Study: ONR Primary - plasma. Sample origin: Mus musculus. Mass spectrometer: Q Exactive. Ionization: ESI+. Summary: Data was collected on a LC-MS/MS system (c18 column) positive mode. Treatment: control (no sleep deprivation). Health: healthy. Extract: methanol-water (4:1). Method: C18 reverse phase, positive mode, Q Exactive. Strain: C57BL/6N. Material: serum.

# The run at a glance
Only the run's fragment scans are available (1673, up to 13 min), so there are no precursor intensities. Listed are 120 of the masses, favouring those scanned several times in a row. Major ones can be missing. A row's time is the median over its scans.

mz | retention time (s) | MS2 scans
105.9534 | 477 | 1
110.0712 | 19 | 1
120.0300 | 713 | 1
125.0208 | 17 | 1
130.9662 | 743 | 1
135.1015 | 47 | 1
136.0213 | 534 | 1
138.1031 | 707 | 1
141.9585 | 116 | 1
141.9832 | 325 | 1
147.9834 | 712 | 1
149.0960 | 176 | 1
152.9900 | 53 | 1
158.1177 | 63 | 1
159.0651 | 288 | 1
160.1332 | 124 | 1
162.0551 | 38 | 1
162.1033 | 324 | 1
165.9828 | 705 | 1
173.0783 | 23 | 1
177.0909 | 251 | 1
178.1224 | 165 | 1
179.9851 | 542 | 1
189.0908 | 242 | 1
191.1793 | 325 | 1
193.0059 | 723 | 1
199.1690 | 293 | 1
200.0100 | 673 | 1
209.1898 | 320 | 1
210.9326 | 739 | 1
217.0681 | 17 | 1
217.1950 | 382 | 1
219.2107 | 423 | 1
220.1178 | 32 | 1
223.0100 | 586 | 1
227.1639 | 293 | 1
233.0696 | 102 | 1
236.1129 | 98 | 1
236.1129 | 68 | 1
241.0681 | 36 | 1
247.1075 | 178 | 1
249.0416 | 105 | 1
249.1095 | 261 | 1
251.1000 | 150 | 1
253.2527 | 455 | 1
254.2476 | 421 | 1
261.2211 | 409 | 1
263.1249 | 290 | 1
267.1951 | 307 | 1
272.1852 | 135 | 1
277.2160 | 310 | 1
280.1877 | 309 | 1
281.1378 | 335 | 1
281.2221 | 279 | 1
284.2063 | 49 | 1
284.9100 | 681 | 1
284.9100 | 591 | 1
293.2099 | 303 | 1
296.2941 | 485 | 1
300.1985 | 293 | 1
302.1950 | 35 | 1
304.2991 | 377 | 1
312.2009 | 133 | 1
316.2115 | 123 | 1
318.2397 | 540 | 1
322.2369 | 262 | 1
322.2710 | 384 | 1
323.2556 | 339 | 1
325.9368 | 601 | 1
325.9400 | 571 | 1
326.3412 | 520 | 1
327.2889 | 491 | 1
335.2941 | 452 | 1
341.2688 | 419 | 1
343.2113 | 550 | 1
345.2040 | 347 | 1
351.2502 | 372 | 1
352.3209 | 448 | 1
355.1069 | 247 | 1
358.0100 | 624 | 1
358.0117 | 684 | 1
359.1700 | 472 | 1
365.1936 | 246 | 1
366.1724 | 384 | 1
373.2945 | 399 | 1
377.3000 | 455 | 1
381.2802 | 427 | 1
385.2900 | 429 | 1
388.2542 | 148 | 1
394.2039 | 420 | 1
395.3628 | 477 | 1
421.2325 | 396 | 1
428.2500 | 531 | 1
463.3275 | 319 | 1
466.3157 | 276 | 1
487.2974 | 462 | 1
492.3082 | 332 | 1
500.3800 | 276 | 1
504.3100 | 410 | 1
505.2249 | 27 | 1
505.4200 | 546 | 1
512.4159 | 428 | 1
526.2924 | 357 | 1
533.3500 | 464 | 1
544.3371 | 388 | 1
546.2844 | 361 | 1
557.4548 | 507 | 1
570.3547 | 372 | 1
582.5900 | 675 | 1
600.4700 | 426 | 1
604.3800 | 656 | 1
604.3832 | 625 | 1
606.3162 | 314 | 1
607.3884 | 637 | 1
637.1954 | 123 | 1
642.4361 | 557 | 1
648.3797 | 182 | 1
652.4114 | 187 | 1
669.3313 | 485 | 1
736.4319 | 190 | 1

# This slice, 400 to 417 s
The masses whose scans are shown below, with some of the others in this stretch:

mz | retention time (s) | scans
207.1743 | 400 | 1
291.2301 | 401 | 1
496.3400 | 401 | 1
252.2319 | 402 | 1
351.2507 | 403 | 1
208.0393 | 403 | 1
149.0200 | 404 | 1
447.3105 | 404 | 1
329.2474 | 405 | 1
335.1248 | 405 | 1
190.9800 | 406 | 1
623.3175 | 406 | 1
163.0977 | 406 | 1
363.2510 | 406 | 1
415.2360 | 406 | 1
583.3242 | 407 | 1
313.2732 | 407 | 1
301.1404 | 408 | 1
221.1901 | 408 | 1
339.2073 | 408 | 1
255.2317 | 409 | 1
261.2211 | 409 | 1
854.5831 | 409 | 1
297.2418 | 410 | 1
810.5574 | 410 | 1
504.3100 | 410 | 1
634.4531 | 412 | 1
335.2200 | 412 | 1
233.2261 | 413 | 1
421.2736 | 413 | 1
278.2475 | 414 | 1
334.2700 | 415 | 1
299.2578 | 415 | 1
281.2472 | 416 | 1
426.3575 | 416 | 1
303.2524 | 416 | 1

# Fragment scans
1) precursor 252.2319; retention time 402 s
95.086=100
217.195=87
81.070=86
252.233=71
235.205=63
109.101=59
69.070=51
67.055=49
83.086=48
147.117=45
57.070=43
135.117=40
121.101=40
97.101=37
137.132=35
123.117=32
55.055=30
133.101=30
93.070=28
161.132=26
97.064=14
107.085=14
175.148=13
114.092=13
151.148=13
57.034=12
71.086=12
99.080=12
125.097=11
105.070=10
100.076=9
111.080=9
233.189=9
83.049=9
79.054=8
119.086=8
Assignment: Assigned ions: 217.195 C16H25+, 95.086 C7H11+. A weak lead: FA 16:2 amide, C16H29NO, [M+H]+.

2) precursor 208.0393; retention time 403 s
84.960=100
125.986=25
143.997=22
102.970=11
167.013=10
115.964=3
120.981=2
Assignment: Reads as calcium adduct ion (CaC7H10N3O2+).

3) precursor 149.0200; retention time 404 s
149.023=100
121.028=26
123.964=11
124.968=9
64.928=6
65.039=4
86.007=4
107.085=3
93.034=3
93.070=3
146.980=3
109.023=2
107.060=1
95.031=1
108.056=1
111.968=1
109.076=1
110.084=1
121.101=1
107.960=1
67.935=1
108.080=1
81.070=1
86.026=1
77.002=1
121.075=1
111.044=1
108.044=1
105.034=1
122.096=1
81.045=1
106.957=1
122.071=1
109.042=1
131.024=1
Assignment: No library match. No confident formula. Fragments with one fitting formula: 93.034 C6H5O+, 65.039 C5H5+.

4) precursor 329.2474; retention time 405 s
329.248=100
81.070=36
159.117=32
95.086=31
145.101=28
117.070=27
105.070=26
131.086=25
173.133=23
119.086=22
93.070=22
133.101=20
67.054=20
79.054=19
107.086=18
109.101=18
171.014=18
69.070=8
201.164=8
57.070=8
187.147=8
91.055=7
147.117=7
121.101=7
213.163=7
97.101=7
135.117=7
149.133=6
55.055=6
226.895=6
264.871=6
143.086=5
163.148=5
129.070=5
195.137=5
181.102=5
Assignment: Peaks explained: 159.117 C12H15+, 145.101 C11H13+, 95.086 C7H11+, 81.070 C6H9+. Likely the lipid FA 22:5;O (C22H34O3, [M+H-H2O]+).

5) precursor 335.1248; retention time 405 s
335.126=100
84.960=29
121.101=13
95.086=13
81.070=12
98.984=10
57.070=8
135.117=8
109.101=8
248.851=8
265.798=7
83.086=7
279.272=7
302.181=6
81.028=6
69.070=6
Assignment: Tentative composition C19H20NaO4+. This ion alone may not settle the call.

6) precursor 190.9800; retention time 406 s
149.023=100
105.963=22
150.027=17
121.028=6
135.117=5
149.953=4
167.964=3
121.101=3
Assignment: Reads as inorganic or metal-containing ion.

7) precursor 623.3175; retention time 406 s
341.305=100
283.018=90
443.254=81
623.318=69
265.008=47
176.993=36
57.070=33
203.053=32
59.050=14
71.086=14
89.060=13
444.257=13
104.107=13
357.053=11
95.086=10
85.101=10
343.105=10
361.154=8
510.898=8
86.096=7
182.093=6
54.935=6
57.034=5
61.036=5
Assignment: Fragment formulas: 443.254 C21H41NaO6P+, 341.305 C21H41O3+, 283.018 C6H13NaO9P+, 265.008 C6H11NaO8P+, 176.993 C3H7NaO5P+, 57.070 C4H9+. Likely the lipid LPI 18:0 (C27H53O12P, [M+Na]+).

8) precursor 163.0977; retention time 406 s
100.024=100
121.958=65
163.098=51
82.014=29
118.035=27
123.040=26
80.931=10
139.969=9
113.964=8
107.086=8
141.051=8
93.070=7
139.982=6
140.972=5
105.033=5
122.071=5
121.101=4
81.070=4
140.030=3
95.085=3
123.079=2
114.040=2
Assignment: Tentative composition C8H11N4+. The call may need more than this one scan. Much of the strong signal is not assigned to this ion.

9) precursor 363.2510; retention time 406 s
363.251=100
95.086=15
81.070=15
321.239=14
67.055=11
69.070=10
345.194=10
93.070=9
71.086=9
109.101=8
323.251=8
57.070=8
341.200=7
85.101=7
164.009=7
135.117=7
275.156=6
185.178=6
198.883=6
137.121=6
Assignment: Tentative composition C20H36NaO4+. This scan alone may not settle the call.

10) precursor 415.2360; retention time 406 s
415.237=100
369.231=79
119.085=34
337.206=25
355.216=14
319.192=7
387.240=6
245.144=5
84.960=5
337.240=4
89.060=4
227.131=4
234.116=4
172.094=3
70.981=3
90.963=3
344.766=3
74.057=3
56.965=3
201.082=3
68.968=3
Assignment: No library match. No confident formula. Precursor loses CH2O2 to 369.231, C2H4O2 to 355.216. Fragments with one fitting formula: 119.085 C9H11+, 89.060 C4H9O2+.

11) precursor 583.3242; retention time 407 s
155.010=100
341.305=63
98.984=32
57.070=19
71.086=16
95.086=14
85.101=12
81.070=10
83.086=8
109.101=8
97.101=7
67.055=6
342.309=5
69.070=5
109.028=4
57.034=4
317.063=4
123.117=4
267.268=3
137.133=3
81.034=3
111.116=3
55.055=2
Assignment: Fragment formulas: 341.305 C21H41O3+, 155.010 C3H8O5P+, 98.984 H4O4P+. Likely the lipid LPI 18:0 (C27H53O12P, [M+H-H2O]+).

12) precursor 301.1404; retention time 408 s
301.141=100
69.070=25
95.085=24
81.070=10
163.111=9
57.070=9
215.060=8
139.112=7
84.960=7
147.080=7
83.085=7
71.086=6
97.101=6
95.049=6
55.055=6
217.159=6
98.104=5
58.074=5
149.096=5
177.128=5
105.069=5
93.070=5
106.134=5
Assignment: Tentative composition C16H22NaO4+. This scan alone may not settle the call.

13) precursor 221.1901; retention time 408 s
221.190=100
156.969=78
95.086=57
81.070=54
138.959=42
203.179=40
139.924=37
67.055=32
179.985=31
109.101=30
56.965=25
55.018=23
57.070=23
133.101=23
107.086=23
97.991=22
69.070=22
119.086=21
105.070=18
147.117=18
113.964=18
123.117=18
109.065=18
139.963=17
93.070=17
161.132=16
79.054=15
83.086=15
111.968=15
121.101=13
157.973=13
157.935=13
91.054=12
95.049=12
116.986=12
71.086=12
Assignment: Assigned product ions: 203.179 C15H23+, 109.101 C8H13+, 95.086 C7H11+, 81.070 C6H9+, 67.055 C5H7+, 55.018 C3H3O+. Likely formula C15H24O ([M+H]+, ion C15H25O+).

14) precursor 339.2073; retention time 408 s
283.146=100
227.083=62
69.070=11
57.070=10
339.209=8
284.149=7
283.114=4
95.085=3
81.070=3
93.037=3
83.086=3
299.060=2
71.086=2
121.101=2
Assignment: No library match. No confident formula. Precursor loses C4H8 to 283.146. Fragments with one fitting formula: 69.070 C5H9+, 57.070 C4H9+.

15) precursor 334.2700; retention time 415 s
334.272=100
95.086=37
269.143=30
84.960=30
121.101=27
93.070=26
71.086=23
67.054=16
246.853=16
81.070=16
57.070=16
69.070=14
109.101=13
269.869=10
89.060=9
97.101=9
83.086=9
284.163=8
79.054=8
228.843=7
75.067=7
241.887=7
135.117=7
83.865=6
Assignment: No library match. No confident formula. Fragments with one fitting formula: 121.101 C9H13+, 95.086 C7H11+, 93.070 C7H9+, 71.086 C5H11+, 67.054 C5H7+.

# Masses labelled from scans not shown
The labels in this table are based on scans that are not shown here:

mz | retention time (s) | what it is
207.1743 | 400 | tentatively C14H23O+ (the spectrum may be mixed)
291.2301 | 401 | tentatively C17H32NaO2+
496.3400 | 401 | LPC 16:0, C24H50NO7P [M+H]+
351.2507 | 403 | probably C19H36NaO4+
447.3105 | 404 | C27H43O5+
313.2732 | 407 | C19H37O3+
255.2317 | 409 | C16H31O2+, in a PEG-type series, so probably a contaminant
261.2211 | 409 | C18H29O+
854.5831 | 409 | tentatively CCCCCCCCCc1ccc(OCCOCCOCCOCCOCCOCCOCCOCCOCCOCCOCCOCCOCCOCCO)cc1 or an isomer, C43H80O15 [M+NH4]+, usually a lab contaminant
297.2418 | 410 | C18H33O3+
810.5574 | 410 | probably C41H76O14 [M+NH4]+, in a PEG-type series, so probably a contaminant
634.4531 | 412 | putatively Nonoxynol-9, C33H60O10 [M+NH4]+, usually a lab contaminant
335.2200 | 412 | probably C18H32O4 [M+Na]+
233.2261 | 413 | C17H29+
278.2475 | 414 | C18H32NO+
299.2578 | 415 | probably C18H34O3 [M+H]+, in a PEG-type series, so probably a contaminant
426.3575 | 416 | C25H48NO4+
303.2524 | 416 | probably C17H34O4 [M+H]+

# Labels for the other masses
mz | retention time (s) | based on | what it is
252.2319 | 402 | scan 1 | tentatively FA 16:2 amide, C16H29NO [M+H]+
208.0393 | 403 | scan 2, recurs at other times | probably a calcium adduct ion (perhaps background, or a peak's tail)
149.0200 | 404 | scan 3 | unknown
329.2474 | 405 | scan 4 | likely FA 22:5;O, C22H34O3 [M+H-H2O]+
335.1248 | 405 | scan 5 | tentatively C19H20NaO4+
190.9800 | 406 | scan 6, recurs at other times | probably an inorganic or metal-containing ion (perhaps background, or a peak's tail)
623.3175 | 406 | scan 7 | likely LPI 18:0, C27H53O12P [M+Na]+
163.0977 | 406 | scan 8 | tentatively C8H11N4+ (the spectrum may be mixed)
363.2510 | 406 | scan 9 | tentatively C20H36NaO4+
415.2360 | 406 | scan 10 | unknown
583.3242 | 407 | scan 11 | likely LPI 18:0, C27H53O12P [M+H-H2O]+
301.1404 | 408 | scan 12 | tentatively C16H22NaO4+
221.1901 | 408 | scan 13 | probably C15H24O [M+H]+
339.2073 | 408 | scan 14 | unknown
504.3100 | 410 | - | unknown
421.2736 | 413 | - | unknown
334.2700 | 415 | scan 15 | unknown
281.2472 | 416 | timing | probably [M+H-H2O]+ of the molecule that gives 299.2578 (C18H34O3), in a PEG-type series, so probably a contaminant

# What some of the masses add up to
- At 415 s, 2 masses probably come from one molecule, C18H34O3, in a PEG-type series, so probably a contaminant: 299.2578 [M+H]+ and 281.2472 [M+H-H2O]+.